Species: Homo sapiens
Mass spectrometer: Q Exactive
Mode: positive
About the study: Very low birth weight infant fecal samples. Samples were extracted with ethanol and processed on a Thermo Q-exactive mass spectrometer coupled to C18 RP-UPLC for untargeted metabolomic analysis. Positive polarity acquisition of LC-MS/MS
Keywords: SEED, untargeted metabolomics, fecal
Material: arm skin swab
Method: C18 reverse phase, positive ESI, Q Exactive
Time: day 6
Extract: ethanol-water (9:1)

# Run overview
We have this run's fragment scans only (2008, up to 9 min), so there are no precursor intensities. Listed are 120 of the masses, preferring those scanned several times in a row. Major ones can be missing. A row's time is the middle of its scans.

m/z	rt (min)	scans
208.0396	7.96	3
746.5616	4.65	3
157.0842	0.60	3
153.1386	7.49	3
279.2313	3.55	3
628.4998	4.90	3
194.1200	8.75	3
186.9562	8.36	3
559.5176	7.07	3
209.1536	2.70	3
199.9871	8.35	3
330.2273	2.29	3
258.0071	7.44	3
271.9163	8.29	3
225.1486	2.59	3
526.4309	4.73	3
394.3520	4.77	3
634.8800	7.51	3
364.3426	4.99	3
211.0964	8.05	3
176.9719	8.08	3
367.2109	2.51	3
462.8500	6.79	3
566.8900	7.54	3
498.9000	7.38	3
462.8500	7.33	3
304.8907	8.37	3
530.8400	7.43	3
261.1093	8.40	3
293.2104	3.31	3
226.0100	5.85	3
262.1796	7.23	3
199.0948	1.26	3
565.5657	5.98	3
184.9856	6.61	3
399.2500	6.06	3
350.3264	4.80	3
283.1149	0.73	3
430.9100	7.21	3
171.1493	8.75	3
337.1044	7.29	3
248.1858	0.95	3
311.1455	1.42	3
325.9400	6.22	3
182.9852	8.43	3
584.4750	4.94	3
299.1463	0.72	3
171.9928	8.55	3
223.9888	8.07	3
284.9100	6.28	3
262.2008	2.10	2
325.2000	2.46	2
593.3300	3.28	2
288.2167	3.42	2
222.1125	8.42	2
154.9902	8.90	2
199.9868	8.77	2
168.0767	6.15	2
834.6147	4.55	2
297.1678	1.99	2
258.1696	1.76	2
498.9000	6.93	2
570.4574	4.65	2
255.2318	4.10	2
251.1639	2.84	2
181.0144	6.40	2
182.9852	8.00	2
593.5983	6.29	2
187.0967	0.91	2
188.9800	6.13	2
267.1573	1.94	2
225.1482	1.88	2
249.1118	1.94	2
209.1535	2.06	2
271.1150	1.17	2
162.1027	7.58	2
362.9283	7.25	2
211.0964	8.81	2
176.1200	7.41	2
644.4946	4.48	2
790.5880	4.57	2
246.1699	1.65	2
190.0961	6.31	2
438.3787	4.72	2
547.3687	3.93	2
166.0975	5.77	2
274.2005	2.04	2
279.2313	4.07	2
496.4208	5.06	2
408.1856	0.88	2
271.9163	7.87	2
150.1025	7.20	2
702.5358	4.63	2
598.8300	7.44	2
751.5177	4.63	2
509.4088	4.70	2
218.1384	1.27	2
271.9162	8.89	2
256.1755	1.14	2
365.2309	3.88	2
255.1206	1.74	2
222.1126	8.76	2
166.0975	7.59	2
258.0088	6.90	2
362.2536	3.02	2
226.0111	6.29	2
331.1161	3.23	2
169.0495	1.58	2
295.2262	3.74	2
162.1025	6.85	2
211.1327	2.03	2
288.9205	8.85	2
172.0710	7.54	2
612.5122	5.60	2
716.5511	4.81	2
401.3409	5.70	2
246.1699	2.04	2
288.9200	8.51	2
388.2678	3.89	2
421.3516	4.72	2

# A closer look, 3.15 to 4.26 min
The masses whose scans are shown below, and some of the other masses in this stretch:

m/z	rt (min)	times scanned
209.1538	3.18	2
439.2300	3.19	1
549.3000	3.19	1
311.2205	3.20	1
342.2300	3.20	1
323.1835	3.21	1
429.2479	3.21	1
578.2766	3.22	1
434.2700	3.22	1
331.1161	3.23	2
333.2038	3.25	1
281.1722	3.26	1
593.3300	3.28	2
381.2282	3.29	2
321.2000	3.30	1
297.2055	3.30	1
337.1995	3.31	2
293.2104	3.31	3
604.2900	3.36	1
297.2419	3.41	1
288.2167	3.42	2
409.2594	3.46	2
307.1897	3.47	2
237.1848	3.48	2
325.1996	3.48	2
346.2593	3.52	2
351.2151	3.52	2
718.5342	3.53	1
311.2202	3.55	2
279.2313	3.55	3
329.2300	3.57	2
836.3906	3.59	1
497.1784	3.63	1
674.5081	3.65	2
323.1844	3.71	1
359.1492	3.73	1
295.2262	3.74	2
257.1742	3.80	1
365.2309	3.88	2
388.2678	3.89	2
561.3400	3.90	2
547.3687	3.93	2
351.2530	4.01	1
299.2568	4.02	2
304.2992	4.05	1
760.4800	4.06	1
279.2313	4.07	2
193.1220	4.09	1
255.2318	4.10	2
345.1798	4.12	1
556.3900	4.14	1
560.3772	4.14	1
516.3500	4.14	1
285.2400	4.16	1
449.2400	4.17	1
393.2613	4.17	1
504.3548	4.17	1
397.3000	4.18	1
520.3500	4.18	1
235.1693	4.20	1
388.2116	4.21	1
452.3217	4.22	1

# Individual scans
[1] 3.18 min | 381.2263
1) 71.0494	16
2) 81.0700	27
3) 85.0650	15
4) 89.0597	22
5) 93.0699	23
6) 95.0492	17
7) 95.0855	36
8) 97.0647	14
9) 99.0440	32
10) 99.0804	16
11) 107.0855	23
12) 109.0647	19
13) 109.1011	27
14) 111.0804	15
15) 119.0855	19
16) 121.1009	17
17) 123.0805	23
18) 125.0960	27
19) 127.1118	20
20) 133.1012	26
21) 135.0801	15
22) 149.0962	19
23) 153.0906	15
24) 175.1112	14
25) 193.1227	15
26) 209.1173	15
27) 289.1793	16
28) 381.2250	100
Best ion formula, uncertain: C21H33O6+.
Fragment ions:
- 71.0494 = C4H7O+
- 81.0700 = C6H9+
- 85.0650 = C5H9O+
- 93.0699 = C7H9+
- 95.0492 = C6H7O+
- 95.0855 = C7H11+
- 97.0647 = C6H9O+
- 99.0440 = C5H7O2+
- 99.0804 = C6H11O+
- 107.0855 = C8H11+
- 109.0647 = C7H9O+
- 109.1011 = C8H13+
- 111.0804 = C7H11O+
- 119.0855 = C9H11+
- 121.1009 = C9H13+
- 123.0805 = C8H11O+
- 125.0960 = C8H13O+
- 127.1118 = C8H15O+
- 133.1012 = C10H13+
- 135.0801 = C9H11O+
- 149.0962 = C10H13O+
- 153.0906 = C9H13O2+
- 175.1112 = C12H15O+
- 193.1227 = C12H17O2+
- 209.1173 = C12H17O3+
- 289.1793 = C18H25O3+ loss of C3H8O3
- 381.2250 = C21H33O6+ precursor

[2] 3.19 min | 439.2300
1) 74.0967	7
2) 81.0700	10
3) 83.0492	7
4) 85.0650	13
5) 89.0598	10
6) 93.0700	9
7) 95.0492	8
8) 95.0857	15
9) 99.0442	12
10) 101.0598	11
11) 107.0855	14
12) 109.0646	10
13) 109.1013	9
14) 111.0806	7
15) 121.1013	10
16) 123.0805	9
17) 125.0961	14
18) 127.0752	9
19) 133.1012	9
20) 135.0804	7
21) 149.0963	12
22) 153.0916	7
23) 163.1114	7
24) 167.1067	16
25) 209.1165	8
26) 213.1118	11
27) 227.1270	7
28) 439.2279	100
Ion C21H36NaO8+, likely [M+Na]+ of C21H36O8; structure open. A better scan would help confirm this.
Fragment ions:
- 81.0700 = C6H9+
- 83.0492 = C5H7O+
- 85.0650 = C5H9O+
- 89.0598 = C4H9O2+
- 93.0700 = C7H9+
- 95.0492 = C6H7O+
- 95.0857 = C7H11+
- 99.0442 = C5H7O2+
- 101.0598 = C5H9O2+
- 107.0855 = C8H11+
- 109.0646 = C7H9O+
- 109.1013 = C8H13+
- 111.0806 = C7H11O+
- 121.1013 = C9H13+
- 123.0805 = C8H11O+
- 125.0961 = C8H13O+
- 127.0752 = C7H11O2+
- 133.1012 = C10H13+
- 135.0804 = C9H11O+
- 149.0963 = C10H13O+
- 153.0916 = C9H13O2+
- 163.1114 = C11H15O+
- 167.1067 = C10H15O2+
- 213.1118 = C11H17O4+
- 439.2279 = C21H36NaO8+ precursor

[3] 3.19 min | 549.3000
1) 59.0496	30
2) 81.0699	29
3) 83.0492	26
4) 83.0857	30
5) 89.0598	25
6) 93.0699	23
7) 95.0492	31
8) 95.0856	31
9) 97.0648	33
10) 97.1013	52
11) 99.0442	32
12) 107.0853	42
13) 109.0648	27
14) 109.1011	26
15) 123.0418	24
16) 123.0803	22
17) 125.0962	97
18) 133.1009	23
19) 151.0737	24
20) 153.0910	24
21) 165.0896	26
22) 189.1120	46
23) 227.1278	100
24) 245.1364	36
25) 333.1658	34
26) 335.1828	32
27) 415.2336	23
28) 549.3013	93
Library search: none. Formula candidates: C29H45N2O6S+ 0.23. Fragments with one fitting formula: 133.1009 C10H13+, 109.1011 C8H13+, 107.0853 C8H11+, 97.1013 C7H13+, 95.0856 C7H11+, 93.0699 C7H9+, 89.0598 C4H9O2+, 83.0857 C6H11+, 81.0699 C6H9+, 59.0496 C3H7O+.

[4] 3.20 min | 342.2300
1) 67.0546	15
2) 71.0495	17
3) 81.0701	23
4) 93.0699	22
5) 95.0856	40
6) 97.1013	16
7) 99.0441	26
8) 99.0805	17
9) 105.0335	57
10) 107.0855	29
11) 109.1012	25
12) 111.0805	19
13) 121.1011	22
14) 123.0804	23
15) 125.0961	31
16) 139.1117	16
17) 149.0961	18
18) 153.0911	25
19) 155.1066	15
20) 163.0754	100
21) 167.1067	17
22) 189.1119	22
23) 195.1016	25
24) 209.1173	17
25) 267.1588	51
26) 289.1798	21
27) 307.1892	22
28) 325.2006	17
Best ion formula, uncertain: C18H32NO5+. A better scan would help confirm this.
Fragment ions:
- 67.0546 = C5H7+
- 71.0495 = C4H7O+
- 81.0701 = C6H9+
- 93.0699 = C7H9+
- 95.0856 = C7H11+
- 97.1013 = C7H13+
- 99.0441 = C5H7O2+
- 99.0805 = C6H11O+
- 105.0335 = C7H5O+
- 107.0855 = C8H11+
- 109.1012 = C8H13+
- 111.0805 = C7H11O+
- 121.1011 = C9H13+
- 123.0804 = C8H11O+
- 125.0961 = C8H13O+
- 139.1117 = C9H15O+
- 149.0961 = C10H13O+
- 153.0911 = C9H13O2+
- 155.1066 = C9H15O2+
- 163.0754 = C10H11O2+
- 167.1067 = C10H15O2+
- 189.1119 = C9H17O4+
- 195.1016 = C11H15O3+
- 209.1173 = C12H17O3+
- 267.1588 = C15H23O4+ loss of C3H9NO
- 289.1798 = C18H25O3+ loss of 2 H2O + NH3
- 307.1892 = C18H27O4+ loss of H2O + NH3
- 325.2006 = C18H29O5+ loss of NH3

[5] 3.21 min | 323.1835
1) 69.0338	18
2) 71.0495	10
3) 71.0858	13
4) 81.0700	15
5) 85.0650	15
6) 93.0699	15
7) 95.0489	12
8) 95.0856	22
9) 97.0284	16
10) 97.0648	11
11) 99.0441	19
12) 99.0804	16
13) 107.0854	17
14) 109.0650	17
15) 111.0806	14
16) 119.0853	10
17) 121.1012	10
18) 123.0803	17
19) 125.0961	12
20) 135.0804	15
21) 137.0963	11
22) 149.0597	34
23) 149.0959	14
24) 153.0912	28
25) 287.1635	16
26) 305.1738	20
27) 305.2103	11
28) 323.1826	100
Best ion formula, uncertain: C18H27O5+. A better scan would help confirm this.
Fragment ions:
- 69.0338 = C4H5O+
- 71.0495 = C4H7O+
- 71.0858 = C5H11+
- 81.0700 = C6H9+
- 85.0650 = C5H9O+
- 93.0699 = C7H9+
- 95.0489 = C6H7O+
- 95.0856 = C7H11+
- 97.0284 = C5H5O2+
- 97.0648 = C6H9O+
- 99.0441 = C5H7O2+
- 99.0804 = C6H11O+
- 107.0854 = C8H11+
- 109.0650 = C7H9O+
- 111.0806 = C7H11O+
- 119.0853 = C9H11+
- 121.1012 = C9H13+
- 123.0803 = C8H11O+
- 125.0961 = C8H13O+
- 135.0804 = C9H11O+
- 137.0963 = C9H13O+
- 149.0597 = C9H9O2+
- 149.0959 = C10H13O+
- 153.0912 = C9H13O2+
- 287.1635 = C18H23O3+ loss of 2 H2O
- 305.1738 = C18H25O4+ loss of H2O
- 323.1826 = C18H27O5+ precursor

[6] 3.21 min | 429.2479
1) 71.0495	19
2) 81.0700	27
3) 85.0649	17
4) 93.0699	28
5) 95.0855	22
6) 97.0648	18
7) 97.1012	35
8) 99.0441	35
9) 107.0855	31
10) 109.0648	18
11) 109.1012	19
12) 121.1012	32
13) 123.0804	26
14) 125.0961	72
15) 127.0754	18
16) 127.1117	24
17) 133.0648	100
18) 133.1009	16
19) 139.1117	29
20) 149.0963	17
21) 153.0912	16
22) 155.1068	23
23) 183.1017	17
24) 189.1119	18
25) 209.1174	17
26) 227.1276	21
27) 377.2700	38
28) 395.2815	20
Ion formula C22H37O8+; adduct and structure open. A better scan would help confirm this.
Fragment ions:
- 71.0495 = C4H7O+
- 81.0700 = C6H9+
- 85.0649 = C5H9O+
- 93.0699 = C7H9+
- 95.0855 = C7H11+
- 97.0648 = C6H9O+
- 97.1012 = C7H13+
- 99.0441 = C5H7O2+
- 107.0855 = C8H11+
- 109.0648 = C7H9O+
- 109.1012 = C8H13+
- 121.1012 = C9H13+
- 123.0804 = C8H11O+
- 125.0961 = C8H13O+
- 127.0754 = C7H11O2+
- 127.1117 = C8H15O+
- 133.0648 = C9H9O+
- 133.1009 = C10H13+
- 139.1117 = C9H15O+
- 149.0963 = C10H13O+
- 153.0912 = C9H13O2+
- 155.1068 = C9H15O2+
- 183.1017 = C10H15O3+
- 189.1119 = C9H17O4+
- 209.1174 = C12H17O3+
- 227.1276 = C12H19O4+

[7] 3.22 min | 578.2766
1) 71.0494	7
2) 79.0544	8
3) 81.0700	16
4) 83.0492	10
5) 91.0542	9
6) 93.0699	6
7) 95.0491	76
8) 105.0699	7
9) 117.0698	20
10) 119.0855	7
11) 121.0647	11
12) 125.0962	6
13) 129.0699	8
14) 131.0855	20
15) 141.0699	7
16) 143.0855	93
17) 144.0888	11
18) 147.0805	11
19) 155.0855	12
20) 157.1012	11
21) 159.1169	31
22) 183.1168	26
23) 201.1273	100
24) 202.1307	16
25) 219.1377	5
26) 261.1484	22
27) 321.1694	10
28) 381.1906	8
Ion C26H44NO13+, likely [M+NH4]+ of C26H40O13; structure open.
Fragment ions:
- 71.0494 = C4H7O+
- 79.0544 = C6H7+
- 81.0700 = C6H9+
- 83.0492 = C5H7O+
- 91.0542 = C7H7+
- 93.0699 = C7H9+
- 95.0491 = C6H7O+
- 105.0699 = C8H9+
- 117.0698 = C9H9+
- 119.0855 = C9H11+
- 121.0647 = C8H9O+
- 125.0962 = C8H13O+
- 129.0699 = C10H9+
- 131.0855 = C10H11+
- 141.0699 = C11H9+
- 143.0855 = C11H11+
- 147.0805 = C10H11O+
- 155.0855 = C12H11+
- 157.1012 = C12H13+
- 159.1169 = C12H15+
- 183.1168 = C14H15+
- 201.1273 = C14H17O+
- 219.1377 = C14H19O2+
- 261.1484 = C16H21O3+
- 321.1694 = C18H25O5+
- 381.1906 = C20H29O7+

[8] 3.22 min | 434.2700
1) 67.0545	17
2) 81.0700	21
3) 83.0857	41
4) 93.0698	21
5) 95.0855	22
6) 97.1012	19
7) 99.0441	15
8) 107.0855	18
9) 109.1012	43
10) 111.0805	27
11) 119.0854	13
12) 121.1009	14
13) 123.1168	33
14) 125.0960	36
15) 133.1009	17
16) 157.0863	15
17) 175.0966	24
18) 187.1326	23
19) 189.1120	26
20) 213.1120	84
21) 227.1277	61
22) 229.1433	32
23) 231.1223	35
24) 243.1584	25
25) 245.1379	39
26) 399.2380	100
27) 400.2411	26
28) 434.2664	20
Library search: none. No formula scored well. Fragments with one fitting formula: 133.1009 C10H13+, 123.1168 C9H15+, 121.1009 C9H13+, 119.0854 C9H11+, 109.1012 C8H13+, 107.0855 C8H11+, 97.1012 C7H13+, 95.0855 C7H11+, 93.0698 C7H9+, 83.0857 C6H11+, 81.0700 C6H9+, 67.0545 C5H7+.

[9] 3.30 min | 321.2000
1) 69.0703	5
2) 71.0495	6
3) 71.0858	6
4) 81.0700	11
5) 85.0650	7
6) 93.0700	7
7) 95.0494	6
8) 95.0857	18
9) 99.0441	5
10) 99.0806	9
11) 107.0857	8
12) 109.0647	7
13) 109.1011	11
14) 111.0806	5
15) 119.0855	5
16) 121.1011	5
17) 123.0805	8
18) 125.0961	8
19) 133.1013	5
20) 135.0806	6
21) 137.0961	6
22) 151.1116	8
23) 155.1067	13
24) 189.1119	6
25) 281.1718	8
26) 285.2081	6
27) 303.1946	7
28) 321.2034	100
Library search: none. No formula scored well. Fragments with one fitting formula: 133.1013 C10H13+, 121.1011 C9H13+, 119.0855 C9H11+, 109.1011 C8H13+, 107.0857 C8H11+, 95.0857 C7H11+, 93.0700 C7H9+, 81.0700 C6H9+, 71.0858 C5H11+, 69.0703 C5H9+.

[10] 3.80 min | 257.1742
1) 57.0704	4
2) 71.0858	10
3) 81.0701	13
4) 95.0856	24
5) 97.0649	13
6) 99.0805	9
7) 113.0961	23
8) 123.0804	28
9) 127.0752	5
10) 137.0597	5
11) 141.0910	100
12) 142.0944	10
Best ion formula, uncertain: C14H25O4+.
Fragment ions:
- 57.0704 = C4H9+
- 71.0858 = C5H11+
- 81.0701 = C6H9+
- 95.0856 = C7H11+
- 97.0649 = C6H9O+
- 99.0805 = C6H11O+
- 113.0961 = C7H13O+
- 123.0804 = C8H11O+
- 127.0752 = C7H11O2+
- 137.0597 = C8H9O2+
- 141.0910 = C8H13O2+

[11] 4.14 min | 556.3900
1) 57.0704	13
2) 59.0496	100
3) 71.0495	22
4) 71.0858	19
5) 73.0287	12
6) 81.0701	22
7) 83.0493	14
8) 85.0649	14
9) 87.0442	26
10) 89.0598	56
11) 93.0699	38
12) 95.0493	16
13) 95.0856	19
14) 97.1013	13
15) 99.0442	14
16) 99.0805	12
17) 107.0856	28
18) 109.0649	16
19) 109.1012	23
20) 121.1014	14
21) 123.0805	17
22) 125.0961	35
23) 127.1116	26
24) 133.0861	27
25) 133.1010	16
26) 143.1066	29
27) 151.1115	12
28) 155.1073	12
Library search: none. No formula scored well. Fragments with one fitting formula: 155.1073 C9H15O2+, 133.1010 C10H13+, 121.1014 C9H13+, 109.1012 C8H13+, 107.0856 C8H11+, 97.1013 C7H13+, 95.0856 C7H11+, 93.0699 C7H9+, 89.0598 C4H9O2+, 87.0442 C4H7O2+, 81.0701 C6H9+, 73.0287 C3H5O2+, 71.0858 C5H11+, 59.0496 C3H7O+, 57.0704 C4H9+.

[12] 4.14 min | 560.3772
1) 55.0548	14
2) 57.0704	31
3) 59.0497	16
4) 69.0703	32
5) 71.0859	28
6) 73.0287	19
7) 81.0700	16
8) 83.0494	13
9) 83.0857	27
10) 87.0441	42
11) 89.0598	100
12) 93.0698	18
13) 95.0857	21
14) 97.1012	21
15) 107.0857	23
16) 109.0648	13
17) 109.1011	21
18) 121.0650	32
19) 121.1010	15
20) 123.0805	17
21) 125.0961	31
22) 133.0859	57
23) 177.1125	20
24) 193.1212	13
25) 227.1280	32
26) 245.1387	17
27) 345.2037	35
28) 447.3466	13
Best ion formula, uncertain: C29H54NO9+. A better scan would help confirm this.
Fragment ions:
- 55.0548 = C4H7+
- 57.0704 = C4H9+
- 59.0497 = C3H7O+
- 69.0703 = C5H9+
- 71.0859 = C5H11+
- 73.0287 = C3H5O2+
- 81.0700 = C6H9+
- 83.0494 = C5H7O+
- 83.0857 = C6H11+
- 87.0441 = C4H7O2+
- 89.0598 = C4H9O2+
- 93.0698 = C7H9+
- 95.0857 = C7H11+
- 97.1012 = C7H13+
- 107.0857 = C8H11+
- 109.0648 = C7H9O+
- 109.1011 = C8H13+
- 121.0650 = C8H9O+
- 121.1010 = C9H13+
- 123.0805 = C8H11O+
- 125.0961 = C8H13O+
- 133.0859 = C6H13O3+
- 177.1125 = C8H17O4+
- 193.1212 = C12H17O2+
- 227.1280 = C12H19O4+
- 245.1387 = C12H21O5+
- 447.3466 = C28H47O4+

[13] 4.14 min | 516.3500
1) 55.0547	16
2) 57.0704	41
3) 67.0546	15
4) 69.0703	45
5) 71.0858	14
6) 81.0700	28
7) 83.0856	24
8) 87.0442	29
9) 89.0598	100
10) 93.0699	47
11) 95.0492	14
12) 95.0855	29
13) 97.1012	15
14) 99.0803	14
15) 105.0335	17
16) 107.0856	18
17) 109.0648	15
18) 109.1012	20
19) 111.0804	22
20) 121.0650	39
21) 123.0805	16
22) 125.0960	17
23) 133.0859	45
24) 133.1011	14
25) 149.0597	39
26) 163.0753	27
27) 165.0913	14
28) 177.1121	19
Best ion formula, uncertain: C27H50NO8+. This ion alone may not settle the call.
Fragment ions:
- 55.0547 = C4H7+
- 57.0704 = C4H9+
- 67.0546 = C5H7+
- 69.0703 = C5H9+
- 71.0858 = C5H11+
- 81.0700 = C6H9+
- 83.0856 = C6H11+
- 87.0442 = C4H7O2+
- 93.0699 = C7H9+
- 95.0492 = C6H7O+
- 95.0855 = C7H11+
- 97.1012 = C7H13+
- 99.0803 = C6H11O+
- 105.0335 = C7H5O+
- 107.0856 = C8H11+
- 109.0648 = C7H9O+
- 109.1012 = C8H13+
- 111.0804 = C7H11O+
- 121.0650 = C8H9O+
- 123.0805 = C8H11O+
- 125.0960 = C8H13O+
- 133.1011 = C10H13+
- 149.0597 = C9H9O2+
- 163.0753 = C10H11O2+
- 165.0913 = C10H13O2+

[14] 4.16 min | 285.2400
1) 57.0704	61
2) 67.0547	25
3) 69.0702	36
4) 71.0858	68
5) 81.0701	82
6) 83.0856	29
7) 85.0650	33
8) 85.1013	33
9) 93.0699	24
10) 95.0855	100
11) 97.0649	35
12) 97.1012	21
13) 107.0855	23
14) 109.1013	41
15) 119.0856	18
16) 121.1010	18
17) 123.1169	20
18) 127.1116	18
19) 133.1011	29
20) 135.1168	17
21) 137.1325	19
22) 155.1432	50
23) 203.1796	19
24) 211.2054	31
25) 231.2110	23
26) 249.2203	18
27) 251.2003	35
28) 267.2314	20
Ion formula C17H33O3+; adduct and structure open. A better scan would help confirm this.
Fragment ions:
- 57.0704 = C4H9+
- 67.0547 = C5H7+
- 69.0702 = C5H9+
- 71.0858 = C5H11+
- 81.0701 = C6H9+
- 83.0856 = C6H11+
- 85.0650 = C5H9O+
- 85.1013 = C6H13+
- 93.0699 = C7H9+
- 95.0855 = C7H11+
- 97.0649 = C6H9O+
- 97.1012 = C7H13+
- 107.0855 = C8H11+
- 109.1013 = C8H13+
- 119.0856 = C9H11+
- 121.1010 = C9H13+
- 123.1169 = C9H15+
- 127.1116 = C8H15O+
- 133.1011 = C10H13+
- 135.1168 = C10H15+
- 137.1325 = C10H17+
- 155.1432 = C10H19O+
- 203.1796 = C15H23+
- 211.2054 = C14H27O+ loss of C3H6O2
- 231.2110 = C17H27+ loss of 3 H2O
- 249.2203 = C17H29O+ loss of 2 H2O
- 251.2003 = C16H27O2+
- 267.2314 = C17H31O2+ loss of H2O

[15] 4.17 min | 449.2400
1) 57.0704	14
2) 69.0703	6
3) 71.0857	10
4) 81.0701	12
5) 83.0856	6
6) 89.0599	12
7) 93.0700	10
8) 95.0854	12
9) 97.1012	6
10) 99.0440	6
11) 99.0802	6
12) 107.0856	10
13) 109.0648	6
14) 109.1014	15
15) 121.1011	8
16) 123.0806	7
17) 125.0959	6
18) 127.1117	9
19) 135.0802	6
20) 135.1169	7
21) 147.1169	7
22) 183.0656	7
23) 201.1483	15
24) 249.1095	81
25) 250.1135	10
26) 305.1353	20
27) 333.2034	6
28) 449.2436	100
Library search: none. No formula scored well. Fragments with one fitting formula: 147.1169 C11H15+, 135.1169 C10H15+, 121.1011 C9H13+, 109.1014 C8H13+, 107.0856 C8H11+, 97.1012 C7H13+, 95.0854 C7H11+, 93.0700 C7H9+, 89.0599 C4H9O2+, 83.0856 C6H11+, 81.0701 C6H9+, 71.0857 C5H11+, 69.0703 C5H9+, 57.0704 C4H9+.

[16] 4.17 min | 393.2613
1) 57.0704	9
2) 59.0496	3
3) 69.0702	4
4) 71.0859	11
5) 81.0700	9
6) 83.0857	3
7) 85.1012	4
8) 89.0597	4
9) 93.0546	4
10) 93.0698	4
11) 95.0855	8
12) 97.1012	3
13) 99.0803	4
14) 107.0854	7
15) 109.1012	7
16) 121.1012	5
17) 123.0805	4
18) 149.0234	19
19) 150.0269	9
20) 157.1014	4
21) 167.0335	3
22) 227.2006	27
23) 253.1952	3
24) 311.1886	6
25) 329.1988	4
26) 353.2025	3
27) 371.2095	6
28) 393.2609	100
Ion C21H38NaO5+, likely [M+Na]+ of C21H38O5; structure open.
Fragment ions:
- 57.0704 = C4H9+
- 59.0496 = C3H7O+
- 69.0702 = C5H9+
- 71.0859 = C5H11+
- 81.0700 = C6H9+
- 83.0857 = C6H11+
- 85.1012 = C6H13+
- 93.0546 = C3H9O3+
- 93.0698 = C7H9+
- 95.0855 = C7H11+
- 97.1012 = C7H13+
- 99.0803 = C6H11O+
- 107.0854 = C8H11+
- 109.1012 = C8H13+
- 121.1012 = C9H13+
- 123.0805 = C8H11O+
- 157.1014 = C12H13+
- 227.2006 = C14H27O2+
- 253.1952 = C19H25+
- 393.2609 = C21H38NaO5+ precursor

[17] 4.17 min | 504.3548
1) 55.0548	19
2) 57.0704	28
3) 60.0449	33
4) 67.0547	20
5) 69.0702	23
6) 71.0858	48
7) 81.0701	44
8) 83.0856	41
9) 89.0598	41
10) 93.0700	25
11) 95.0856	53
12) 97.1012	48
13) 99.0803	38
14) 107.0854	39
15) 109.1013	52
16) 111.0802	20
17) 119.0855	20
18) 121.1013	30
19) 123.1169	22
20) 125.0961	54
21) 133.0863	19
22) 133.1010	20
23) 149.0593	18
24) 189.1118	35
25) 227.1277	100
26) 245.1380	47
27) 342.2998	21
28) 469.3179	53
Best ion formula, uncertain: C26H50NO8+.
Fragment ions:
- 55.0548 = C4H7+
- 57.0704 = C4H9+
- 67.0547 = C5H7+
- 69.0702 = C5H9+
- 71.0858 = C5H11+
- 81.0701 = C6H9+
- 83.0856 = C6H11+
- 89.0598 = C4H9O2+
- 93.0700 = C7H9+
- 95.0856 = C7H11+
- 97.1012 = C7H13+
- 99.0803 = C6H11O+
- 107.0854 = C8H11+
- 109.1013 = C8H13+
- 111.0802 = C7H11O+
- 119.0855 = C9H11+
- 121.1013 = C9H13+
- 123.1169 = C9H15+
- 125.0961 = C8H13O+
- 133.0863 = C6H13O3+
- 133.1010 = C10H13+
- 149.0593 = C9H9O2+
- 189.1118 = C9H17O4+
- 227.1277 = C12H19O4+
- 245.1380 = C12H21O5+
- 342.2998 = C20H40NO3+
- 469.3179 = C26H45O7+ loss of H2O + NH3

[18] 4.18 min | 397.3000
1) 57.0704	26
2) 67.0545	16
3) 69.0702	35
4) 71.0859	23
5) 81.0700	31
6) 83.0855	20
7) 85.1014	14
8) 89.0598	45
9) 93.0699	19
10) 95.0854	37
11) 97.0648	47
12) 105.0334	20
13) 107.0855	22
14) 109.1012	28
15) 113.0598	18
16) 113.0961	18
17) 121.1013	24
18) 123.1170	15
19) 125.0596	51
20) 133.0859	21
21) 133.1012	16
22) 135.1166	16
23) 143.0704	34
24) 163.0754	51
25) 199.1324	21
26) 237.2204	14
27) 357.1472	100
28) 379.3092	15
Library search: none. No formula scored well. Fragments with one fitting formula: 135.1166 C10H15+, 133.1012 C10H13+, 123.1170 C9H15+, 121.1013 C9H13+, 109.1012 C8H13+, 107.0855 C8H11+, 95.0854 C7H11+, 93.0699 C7H9+, 89.0598 C4H9O2+, 85.1014 C6H13+, 83.0855 C6H11+, 81.0700 C6H9+, 71.0859 C5H11+, 69.0702 C5H9+, 67.0545 C5H7+, 57.0704 C4H9+.

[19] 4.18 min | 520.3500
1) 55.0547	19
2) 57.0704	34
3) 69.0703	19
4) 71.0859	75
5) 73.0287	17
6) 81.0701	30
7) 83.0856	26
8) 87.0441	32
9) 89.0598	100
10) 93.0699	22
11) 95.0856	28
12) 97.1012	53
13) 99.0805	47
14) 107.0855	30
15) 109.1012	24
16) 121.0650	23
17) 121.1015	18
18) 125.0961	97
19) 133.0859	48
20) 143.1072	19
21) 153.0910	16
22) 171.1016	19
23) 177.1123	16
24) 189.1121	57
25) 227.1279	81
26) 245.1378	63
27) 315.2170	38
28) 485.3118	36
Ion C26H50NO9+, likely [M+NH4]+ of C26H46O9; structure open.
Fragment ions:
- 55.0547 = C4H7+
- 57.0704 = C4H9+
- 69.0703 = C5H9+
- 71.0859 = C5H11+
- 73.0287 = C3H5O2+
- 81.0701 = C6H9+
- 83.0856 = C6H11+
- 87.0441 = C4H7O2+
- 89.0598 = C4H9O2+
- 93.0699 = C7H9+
- 95.0856 = C7H11+
- 97.1012 = C7H13+
- 99.0805 = C6H11O+
- 107.0855 = C8H11+
- 109.1012 = C8H13+
- 121.0650 = C8H9O+
- 121.1015 = C9H13+
- 125.0961 = C8H13O+
- 133.0859 = C6H13O3+
- 143.1072 = C8H15O2+
- 153.0910 = C9H13O2+
- 171.1016 = C9H15O3+
- 177.1123 = C8H17O4+
- 189.1121 = C9H17O4+
- 227.1279 = C12H19O4+
- 245.1378 = C12H21O5+
- 315.2170 = C17H31O5+
- 485.3118 = C26H45O8+ loss of H2O + NH3

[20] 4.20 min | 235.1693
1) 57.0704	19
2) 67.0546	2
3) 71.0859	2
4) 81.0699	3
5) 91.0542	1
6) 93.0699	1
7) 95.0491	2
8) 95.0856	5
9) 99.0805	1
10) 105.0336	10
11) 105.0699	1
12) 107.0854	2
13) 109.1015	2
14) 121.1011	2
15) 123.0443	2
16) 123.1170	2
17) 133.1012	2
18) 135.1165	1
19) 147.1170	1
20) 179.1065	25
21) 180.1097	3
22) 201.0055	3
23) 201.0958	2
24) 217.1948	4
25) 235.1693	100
Ion C15H23O2+, likely [M+H]+ of C15H22O2; structure open. A better scan would help confirm this.
Candidates for C15H22O2 [M+H]+, with the chance of each:
- 3,5-Ditert-butyl-4-hydroxybenzaldehyde, CC(C)(C)c1cc(C=O)cc(C(C)(C)C)c1O 0.14
- 3,5-Di-tert-butylsalicylaldehyde, CC(C)(C)c1cc(C=O)c(O)c(C(C)(C)C)c1 0.10
- 3,5-Di-tert-butylbenzoic acid, CC(C)(C)c1cc(C(=O)O)cc(C(C)(C)C)c1 0.04
- none of these 0.72
Fragment ions:
- 57.0704 = C4H9+
- 67.0546 = C5H7+
- 71.0859 = C5H11+
- 81.0699 = C6H9+
- 91.0542 = C7H7+
- 93.0699 = C7H9+
- 95.0491 = C6H7O+
- 95.0856 = C7H11+
- 99.0805 = C6H11O+
- 105.0336 = C7H5O+
- 105.0699 = C8H9+
- 107.0854 = C8H11+
- 109.1015 = C8H13+
- 121.1011 = C9H13+
- 123.0443 = C7H7O2+
- 123.1170 = C9H15+
- 133.1012 = C10H13+
- 135.1165 = C10H15+
- 147.1170 = C11H15+ loss of C4H8O2
- 179.1065 = C11H15O2+ loss of C4H8
- 235.1693 = C15H23O2+ precursor

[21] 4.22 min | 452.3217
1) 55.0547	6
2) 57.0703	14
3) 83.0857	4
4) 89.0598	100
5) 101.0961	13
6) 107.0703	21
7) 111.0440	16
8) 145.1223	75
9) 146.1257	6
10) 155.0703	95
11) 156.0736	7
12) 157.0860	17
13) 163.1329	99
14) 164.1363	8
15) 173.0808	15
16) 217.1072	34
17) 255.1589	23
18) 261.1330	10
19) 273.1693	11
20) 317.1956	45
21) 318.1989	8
[M+NH4]+ of C22H42O8, probably Bis[2-(2-butoxyethoxy)ethyl] hexandioate, CCCCOCCOCCOC(=O)CCCCC(=O)OCCOCCOCCCC.
Candidates for C22H42O8 [M+NH4]+, with the chance of each:
- Bis[2-(2-butoxyethoxy)ethyl] hexandioate, CCCCOCCOCCOC(=O)CCCCC(=O)OCCOCCOCCCC 0.71
- bis[2-(2-butoxyethoxy)ethyl] 2-propylpropanedioate, CCCCOCCOCCOC(=O)C(CCC)C(=O)OCCOCCOCCCC 0.03
- none of these 0.26
Fragment ions:
- 55.0547 = C4H7+
- 57.0703 = C4H9+ (piece *CCCC)
- 83.0857 = C6H11+
- 89.0598 = C4H9O2+
- 101.0961 = C6H13O+ (piece *CCOCCCC)
- 107.0703 = C4H11O3+
- 111.0440 = C6H7O2+
- 145.1223 = C8H17O2+ (piece *CCOCCOCCCC)
- 155.0703 = C8H11O3+
- 157.0860 = C8H13O3+
- 163.1329 = C8H19O3+ (piece *OCCOCCOCCCC)
- 173.0808 = C8H13O4+
- 217.1072 = C10H17O5+

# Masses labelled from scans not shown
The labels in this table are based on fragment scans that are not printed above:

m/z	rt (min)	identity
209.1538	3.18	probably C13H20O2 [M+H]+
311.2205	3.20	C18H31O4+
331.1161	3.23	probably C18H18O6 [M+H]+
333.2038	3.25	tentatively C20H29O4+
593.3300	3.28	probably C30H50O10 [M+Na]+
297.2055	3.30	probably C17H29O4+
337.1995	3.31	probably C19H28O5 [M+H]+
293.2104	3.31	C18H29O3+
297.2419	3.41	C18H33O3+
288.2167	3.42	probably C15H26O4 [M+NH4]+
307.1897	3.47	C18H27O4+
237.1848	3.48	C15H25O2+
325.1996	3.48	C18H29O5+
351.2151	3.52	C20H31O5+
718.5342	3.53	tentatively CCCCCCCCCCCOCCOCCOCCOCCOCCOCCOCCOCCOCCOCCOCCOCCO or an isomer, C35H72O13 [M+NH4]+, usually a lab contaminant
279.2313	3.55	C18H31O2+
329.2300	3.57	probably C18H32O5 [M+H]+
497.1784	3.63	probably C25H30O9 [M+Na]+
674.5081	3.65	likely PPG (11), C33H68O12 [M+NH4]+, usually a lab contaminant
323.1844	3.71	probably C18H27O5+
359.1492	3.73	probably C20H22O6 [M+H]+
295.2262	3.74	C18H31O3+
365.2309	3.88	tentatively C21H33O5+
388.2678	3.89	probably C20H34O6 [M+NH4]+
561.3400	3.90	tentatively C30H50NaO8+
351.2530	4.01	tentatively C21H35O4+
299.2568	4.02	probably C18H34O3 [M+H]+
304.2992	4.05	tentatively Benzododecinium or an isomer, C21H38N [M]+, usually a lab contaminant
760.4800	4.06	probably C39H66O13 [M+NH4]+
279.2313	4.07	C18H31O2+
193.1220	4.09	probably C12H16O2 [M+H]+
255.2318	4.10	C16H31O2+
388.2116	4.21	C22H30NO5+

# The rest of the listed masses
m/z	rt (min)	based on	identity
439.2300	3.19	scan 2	probably C21H36O8 [M+Na]+
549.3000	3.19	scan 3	not assigned
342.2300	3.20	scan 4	tentatively C18H32NO5+
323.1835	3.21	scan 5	tentatively C18H27O5+
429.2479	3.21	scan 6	probably C22H37O8+
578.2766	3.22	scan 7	probably C26H40O13 [M+NH4]+
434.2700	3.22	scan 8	not assigned
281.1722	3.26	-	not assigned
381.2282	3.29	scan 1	tentatively C21H33O6+
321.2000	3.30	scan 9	not assigned
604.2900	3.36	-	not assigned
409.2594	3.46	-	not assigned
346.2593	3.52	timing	probably [M+NH4]+ of the molecule that gives 329.2300 (C18H32O5)
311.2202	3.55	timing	probably [M+H-H2O]+ of the molecule that gives 329.2300 (C18H32O5)
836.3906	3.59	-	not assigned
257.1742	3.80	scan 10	tentatively C14H25O4+
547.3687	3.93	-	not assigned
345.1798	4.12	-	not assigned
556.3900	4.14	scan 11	not assigned
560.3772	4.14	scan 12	tentatively C29H54NO9+
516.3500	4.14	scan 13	tentatively C27H50NO8+
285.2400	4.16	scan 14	probably C17H33O3+
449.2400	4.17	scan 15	not assigned
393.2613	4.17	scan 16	probably C21H38O5 [M+Na]+
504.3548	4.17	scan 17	tentatively C26H50NO8+
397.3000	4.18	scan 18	not assigned
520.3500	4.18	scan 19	probably C26H46O9 [M+NH4]+
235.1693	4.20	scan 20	probably C15H22O2 [M+H]+
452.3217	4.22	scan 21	likely Bis[2-(2-butoxyethoxy)ethyl] hexandioate, C22H42O8 [M+NH4]+, usually a lab contaminant

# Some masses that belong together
- At 3.57 min, 3 masses probably come from one molecule, C18H32O5: 329.2300 [M+H]+, 346.2593 [M+NH4]+ and 311.2202 [M+H-H2O]+.